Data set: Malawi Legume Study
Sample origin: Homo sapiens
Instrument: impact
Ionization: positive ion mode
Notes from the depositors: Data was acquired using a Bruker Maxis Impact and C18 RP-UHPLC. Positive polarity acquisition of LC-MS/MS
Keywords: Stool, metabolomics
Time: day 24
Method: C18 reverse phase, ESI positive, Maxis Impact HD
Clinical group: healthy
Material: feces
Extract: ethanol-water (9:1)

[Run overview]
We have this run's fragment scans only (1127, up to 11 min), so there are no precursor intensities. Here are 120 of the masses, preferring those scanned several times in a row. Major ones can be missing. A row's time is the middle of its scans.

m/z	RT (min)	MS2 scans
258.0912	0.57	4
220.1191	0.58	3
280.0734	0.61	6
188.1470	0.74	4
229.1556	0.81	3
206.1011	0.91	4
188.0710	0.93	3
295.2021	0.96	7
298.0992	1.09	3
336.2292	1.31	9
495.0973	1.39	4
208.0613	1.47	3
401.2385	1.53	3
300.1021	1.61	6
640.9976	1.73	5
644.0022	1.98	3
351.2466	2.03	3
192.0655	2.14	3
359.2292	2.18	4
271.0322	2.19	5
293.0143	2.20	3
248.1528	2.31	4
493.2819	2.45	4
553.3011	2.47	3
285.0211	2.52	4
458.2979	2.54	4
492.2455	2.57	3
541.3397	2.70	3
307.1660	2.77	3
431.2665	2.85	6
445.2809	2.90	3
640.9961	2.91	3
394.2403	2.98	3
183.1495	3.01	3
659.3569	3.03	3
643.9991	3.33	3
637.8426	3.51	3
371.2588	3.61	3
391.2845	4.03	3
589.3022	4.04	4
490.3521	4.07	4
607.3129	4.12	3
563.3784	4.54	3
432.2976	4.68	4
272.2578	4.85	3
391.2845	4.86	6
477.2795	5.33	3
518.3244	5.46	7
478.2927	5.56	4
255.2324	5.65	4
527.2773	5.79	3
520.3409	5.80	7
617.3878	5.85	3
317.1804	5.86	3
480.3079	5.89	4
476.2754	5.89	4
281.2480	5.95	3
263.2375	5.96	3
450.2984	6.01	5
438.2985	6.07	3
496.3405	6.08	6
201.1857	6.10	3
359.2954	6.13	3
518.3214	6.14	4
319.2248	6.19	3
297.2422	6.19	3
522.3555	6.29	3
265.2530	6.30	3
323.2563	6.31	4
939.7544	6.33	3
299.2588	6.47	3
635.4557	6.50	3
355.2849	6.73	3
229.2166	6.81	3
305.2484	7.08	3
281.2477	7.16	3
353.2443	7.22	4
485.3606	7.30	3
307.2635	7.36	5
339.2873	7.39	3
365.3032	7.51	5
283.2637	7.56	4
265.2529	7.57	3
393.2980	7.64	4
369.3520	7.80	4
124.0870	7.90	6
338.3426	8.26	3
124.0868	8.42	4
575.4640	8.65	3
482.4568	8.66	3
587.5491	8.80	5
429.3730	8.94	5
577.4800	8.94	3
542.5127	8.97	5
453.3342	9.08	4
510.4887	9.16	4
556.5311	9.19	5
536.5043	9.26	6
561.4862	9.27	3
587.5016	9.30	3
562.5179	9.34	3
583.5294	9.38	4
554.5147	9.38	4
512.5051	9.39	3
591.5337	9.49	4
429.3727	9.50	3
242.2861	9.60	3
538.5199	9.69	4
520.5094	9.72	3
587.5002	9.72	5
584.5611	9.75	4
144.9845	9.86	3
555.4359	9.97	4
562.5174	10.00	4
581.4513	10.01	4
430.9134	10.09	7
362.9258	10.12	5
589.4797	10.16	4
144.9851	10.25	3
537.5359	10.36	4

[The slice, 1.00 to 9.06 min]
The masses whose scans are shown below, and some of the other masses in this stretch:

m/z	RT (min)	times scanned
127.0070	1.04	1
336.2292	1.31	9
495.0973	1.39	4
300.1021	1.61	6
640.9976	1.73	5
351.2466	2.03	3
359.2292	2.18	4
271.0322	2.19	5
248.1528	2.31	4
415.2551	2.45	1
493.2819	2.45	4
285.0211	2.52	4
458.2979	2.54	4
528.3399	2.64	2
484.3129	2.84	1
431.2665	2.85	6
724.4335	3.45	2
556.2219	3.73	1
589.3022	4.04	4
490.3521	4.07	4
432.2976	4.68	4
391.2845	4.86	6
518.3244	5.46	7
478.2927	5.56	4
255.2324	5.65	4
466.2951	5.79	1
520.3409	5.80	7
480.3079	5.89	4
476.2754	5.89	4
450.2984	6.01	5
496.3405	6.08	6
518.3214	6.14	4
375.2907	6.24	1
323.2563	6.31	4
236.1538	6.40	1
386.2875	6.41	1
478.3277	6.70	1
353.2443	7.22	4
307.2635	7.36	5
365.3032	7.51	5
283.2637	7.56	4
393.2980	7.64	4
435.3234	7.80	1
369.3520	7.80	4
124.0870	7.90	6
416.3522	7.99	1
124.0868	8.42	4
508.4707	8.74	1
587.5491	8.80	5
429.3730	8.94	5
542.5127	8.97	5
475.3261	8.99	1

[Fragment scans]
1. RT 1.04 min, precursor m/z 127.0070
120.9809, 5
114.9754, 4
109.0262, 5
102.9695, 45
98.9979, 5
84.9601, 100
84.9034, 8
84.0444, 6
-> Precursor loses C3H6 to 84.9601. No formula scored well. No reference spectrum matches.

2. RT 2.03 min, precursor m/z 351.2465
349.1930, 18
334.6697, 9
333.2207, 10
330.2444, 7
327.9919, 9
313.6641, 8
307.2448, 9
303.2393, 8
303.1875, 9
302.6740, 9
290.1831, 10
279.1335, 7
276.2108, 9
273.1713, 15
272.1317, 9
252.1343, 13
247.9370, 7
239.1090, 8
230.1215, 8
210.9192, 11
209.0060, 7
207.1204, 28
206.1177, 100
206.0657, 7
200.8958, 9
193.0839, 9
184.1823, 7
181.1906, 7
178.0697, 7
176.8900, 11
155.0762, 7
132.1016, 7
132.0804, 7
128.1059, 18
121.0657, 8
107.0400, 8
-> Small ions: 132.0804 C9H10N+, 121.0657 C8H9O+. No formula scored well. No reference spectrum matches.

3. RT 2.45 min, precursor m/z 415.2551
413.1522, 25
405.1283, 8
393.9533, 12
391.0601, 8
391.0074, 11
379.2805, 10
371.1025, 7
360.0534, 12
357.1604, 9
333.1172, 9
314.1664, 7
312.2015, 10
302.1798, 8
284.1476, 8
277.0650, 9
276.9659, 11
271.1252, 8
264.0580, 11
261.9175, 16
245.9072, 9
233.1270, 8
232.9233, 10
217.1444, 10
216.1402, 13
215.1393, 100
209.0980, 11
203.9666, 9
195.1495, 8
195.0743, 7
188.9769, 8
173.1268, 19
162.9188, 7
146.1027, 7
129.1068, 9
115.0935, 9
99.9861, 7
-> Tentative composition C18H39O10+. This scan alone may not settle the call. Much of the strong signal is not assigned to this ion.

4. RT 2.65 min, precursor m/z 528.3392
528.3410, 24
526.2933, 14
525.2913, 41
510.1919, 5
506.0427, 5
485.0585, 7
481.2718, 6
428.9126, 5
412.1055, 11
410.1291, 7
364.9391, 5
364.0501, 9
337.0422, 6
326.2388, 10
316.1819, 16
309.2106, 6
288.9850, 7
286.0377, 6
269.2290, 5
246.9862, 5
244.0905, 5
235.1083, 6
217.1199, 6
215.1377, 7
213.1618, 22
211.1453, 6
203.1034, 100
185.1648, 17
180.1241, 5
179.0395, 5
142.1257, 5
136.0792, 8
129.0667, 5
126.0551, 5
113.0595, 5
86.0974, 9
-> Tentative composition C25H46N5O7+. (p = 0.53).
Peaks: 86.0974 = C5H12N+; 113.0595 = C6H9O2+; 126.0551 = C6H8NO2+; 129.0667 = C5H9N2O2+; 185.1648 = C10H21N2O+; 203.1034 = C8H15N2O4+; 211.1453 = C11H19N2O2+; 213.1618 = C16H21+; 215.1377 = C10H19N2O3+; 235.1083 = C12H15N2O3+; 244.0905 = C9H14N3O5+; 309.2106 = C12H29N4O5+; 316.1819 = C9H26N5O7+; 326.2388 = C12H32N5O5+; 528.3410 = C25H46N5O7+ precursor
Candidates for C25H45N5O7 [M+H]+, with the chance of each: 0.14 CC(C)CC(NC(=O)C(N)C(C)C)C(=O)NC(CC(C)C)C(=O)N1CCCC1C(=O)NC(CO)C(=O)O; 0.86 not listed

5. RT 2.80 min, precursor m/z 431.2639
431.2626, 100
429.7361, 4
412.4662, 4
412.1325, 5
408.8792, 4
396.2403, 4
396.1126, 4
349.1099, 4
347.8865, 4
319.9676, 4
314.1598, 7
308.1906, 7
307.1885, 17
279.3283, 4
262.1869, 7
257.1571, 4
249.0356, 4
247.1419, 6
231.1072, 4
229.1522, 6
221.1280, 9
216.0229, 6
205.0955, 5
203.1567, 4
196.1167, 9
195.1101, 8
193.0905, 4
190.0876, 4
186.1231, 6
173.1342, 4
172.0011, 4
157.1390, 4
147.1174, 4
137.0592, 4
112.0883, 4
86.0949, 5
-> Small ions: 147.1174 C11H15+, 86.0949 C5H12N+. No formula scored well. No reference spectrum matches.

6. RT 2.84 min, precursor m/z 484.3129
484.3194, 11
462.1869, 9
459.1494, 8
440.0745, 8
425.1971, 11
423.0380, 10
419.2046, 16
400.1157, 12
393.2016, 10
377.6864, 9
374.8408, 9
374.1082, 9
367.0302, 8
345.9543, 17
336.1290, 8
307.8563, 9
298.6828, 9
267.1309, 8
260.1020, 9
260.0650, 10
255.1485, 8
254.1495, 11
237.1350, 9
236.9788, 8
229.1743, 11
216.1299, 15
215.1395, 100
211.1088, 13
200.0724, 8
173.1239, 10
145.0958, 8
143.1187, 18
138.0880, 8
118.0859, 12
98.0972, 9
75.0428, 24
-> Small ions: 145.0958 C6H13N2O2+, 143.1187 C7H15N2O+, 118.0859 C5H12NO2+, 98.0972 C6H12N+, 75.0428 C3H7O2+. No formula scored well. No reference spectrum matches.

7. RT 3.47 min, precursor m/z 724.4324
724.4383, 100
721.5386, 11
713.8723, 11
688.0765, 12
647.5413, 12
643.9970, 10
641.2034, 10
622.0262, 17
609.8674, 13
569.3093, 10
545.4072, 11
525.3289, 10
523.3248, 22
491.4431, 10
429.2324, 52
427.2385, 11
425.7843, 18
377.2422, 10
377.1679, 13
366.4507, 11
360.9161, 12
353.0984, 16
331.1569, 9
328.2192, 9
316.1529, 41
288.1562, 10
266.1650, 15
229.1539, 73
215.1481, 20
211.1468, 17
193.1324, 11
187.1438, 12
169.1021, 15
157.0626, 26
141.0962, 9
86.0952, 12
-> Small ions: 169.1021 C13H13+, 86.0952 C5H12N+. No formula scored well. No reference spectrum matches.

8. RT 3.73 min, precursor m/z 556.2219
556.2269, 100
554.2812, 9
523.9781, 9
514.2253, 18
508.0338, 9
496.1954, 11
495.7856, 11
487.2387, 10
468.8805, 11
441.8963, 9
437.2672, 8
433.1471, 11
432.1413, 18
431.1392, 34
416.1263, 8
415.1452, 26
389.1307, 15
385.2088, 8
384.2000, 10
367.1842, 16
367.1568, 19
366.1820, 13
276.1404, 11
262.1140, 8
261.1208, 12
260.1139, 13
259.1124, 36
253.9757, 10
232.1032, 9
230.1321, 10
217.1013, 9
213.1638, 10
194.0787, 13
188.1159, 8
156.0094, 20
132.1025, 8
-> Small ions: 132.1025 C6H14NO2+. Formula candidates: C30H33F3N3O2S+, score 0.36. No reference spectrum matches.

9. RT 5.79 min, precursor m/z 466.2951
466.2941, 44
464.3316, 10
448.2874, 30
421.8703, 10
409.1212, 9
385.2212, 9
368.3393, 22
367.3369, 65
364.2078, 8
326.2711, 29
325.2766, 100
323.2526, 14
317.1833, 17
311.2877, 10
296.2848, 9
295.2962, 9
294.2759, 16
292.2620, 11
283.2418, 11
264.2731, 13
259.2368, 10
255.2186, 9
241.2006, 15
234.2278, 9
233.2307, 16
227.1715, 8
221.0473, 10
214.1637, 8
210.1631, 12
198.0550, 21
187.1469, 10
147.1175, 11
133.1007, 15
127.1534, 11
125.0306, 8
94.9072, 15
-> Ion formula C22H45NO7P+; adduct and structure open. This scan alone may not settle the call.

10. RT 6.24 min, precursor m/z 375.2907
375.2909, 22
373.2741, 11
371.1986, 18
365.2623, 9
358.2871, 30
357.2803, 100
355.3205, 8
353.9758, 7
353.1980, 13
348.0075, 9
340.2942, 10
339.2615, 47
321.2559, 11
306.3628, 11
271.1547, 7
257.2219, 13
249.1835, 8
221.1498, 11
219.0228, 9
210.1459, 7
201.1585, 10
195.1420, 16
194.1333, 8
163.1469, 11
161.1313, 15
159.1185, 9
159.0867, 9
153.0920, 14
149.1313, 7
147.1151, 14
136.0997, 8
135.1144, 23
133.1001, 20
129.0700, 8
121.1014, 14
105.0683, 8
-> Ion formula C24H39O3+; adduct and structure open.

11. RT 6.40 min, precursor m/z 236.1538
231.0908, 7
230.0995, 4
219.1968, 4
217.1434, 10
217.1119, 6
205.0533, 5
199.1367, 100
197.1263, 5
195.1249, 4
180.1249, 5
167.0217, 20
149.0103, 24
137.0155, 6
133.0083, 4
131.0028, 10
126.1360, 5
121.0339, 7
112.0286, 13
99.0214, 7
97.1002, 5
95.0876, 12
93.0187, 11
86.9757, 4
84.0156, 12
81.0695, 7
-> No formula scored well. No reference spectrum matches.

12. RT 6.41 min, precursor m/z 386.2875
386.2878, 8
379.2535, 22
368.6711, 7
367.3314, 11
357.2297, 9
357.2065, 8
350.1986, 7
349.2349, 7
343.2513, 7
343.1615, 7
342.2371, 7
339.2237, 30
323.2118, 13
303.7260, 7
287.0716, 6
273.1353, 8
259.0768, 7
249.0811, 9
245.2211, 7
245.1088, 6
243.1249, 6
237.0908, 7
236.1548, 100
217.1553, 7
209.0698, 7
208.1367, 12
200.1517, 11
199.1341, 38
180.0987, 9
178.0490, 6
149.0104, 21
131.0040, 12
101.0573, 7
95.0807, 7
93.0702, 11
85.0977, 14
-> Tentative composition C21H40NO5+. This scan alone may not settle the call. Much of the strong signal is not assigned to this ion.

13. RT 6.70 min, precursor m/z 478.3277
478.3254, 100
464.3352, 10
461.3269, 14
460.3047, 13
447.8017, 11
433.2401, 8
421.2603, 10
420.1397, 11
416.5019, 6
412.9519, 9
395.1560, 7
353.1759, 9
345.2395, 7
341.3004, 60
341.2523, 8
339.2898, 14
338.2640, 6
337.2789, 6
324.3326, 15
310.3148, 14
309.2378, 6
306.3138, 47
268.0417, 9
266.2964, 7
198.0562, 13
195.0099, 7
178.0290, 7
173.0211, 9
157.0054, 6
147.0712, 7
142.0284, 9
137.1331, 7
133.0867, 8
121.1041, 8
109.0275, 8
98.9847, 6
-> Tentative composition C24H49NO6P+. This scan alone may not settle the call.

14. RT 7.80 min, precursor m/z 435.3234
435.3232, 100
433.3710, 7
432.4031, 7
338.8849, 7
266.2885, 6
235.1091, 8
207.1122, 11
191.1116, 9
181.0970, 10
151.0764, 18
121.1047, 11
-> Tentative composition C28H44NaO2+. This ion alone may not settle the call.

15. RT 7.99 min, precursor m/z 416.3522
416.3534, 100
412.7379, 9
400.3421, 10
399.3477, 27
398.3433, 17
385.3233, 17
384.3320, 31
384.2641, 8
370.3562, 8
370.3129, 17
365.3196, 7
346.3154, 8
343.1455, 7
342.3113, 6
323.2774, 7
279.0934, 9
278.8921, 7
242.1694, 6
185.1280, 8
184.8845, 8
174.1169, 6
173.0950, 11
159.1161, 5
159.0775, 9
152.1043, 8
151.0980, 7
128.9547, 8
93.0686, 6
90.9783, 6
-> Tentative composition C27H46NO2+.

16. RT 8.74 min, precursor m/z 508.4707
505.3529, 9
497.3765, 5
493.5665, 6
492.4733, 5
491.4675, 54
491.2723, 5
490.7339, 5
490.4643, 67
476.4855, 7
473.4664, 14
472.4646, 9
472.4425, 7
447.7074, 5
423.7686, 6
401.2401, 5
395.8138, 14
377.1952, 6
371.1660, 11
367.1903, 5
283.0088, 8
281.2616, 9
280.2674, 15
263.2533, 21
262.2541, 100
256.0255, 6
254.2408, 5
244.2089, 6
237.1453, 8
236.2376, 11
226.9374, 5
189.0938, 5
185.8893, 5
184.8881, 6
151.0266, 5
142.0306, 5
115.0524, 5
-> C32H62NO3+; most likely C32H61NO3 as [M+H]+. No structure assigned. (p = 0.86).
Peaks: 236.2376 = C16H30N+; 262.2541 = C18H32N+; 490.4643 = C32H60NO2+ loss of H2O

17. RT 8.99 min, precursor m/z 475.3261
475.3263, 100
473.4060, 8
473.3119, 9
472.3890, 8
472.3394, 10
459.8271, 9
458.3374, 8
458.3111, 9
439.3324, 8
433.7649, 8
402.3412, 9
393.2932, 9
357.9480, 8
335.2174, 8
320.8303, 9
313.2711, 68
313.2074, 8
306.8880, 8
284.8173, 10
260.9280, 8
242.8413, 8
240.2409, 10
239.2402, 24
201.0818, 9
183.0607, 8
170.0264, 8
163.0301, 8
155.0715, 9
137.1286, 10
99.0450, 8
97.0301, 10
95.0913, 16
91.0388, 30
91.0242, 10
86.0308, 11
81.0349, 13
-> Precursor loses C6H10O5 to 313.2711. Small ions: 99.0450 C5H7O2+, 91.0388 C3H7O3+. No formula scored well. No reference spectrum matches.

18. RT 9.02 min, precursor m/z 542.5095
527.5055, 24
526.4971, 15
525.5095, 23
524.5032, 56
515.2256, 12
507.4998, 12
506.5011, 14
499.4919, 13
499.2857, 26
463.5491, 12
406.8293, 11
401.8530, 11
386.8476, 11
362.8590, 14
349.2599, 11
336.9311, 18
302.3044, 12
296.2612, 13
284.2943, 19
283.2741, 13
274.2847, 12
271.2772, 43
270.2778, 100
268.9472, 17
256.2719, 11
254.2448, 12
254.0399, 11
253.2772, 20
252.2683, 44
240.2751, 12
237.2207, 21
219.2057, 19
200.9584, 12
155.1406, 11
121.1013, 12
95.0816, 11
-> Small ions: 121.1013 C9H13+. No formula scored well. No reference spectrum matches.

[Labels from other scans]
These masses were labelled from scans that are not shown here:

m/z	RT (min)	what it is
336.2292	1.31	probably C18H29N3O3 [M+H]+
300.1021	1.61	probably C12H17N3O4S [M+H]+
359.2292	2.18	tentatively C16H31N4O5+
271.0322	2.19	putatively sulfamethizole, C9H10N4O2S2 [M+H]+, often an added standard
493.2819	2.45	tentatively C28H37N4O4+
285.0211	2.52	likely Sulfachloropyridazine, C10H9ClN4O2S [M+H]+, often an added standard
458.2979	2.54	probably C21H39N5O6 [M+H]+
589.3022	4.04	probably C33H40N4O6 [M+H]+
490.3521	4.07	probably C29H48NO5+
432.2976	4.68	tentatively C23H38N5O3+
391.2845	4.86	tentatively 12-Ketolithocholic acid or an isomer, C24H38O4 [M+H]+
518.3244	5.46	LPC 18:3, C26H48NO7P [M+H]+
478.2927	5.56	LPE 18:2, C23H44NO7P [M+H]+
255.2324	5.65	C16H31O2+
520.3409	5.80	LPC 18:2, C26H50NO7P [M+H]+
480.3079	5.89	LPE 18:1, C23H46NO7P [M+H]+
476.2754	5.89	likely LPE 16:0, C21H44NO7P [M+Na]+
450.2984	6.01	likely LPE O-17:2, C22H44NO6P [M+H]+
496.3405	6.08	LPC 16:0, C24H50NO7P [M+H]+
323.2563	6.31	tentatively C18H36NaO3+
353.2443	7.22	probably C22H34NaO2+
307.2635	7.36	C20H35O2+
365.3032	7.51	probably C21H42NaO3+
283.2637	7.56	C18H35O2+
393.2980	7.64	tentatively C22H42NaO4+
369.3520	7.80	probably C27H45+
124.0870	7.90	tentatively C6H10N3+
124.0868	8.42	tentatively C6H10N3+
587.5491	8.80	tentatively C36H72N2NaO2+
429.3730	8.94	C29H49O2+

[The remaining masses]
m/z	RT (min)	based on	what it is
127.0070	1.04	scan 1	not assigned
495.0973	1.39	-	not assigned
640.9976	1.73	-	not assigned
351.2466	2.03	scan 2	not assigned
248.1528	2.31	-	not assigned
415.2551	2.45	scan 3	tentatively C18H39O10+ (the spectrum may be mixed)
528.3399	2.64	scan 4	tentatively C25H46N5O7+
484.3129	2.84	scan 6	not assigned
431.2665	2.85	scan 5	not assigned
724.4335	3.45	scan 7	not assigned
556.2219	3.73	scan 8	not assigned
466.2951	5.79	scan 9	probably C22H45NO7P+
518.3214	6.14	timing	probably [M+Na]+ of the molecule that gives 496.3405 (LPC 16:0)
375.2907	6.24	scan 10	probably C24H39O3+
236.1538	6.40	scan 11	not assigned
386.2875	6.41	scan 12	tentatively C21H40NO5+ (the spectrum may be mixed)
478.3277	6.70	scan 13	tentatively C24H49NO6P+
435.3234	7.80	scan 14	tentatively C28H44NaO2+
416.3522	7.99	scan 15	tentatively C27H46NO2+
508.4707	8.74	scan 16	probably C32H61NO3 [M+H]+
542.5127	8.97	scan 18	not assigned
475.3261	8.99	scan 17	not assigned

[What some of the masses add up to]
- At 6.08 min, 2 masses probably come from one molecule, LPC 16:0 (C24H50NO7P): 496.3405 [M+H]+ and 518.3214 [M+Na]+.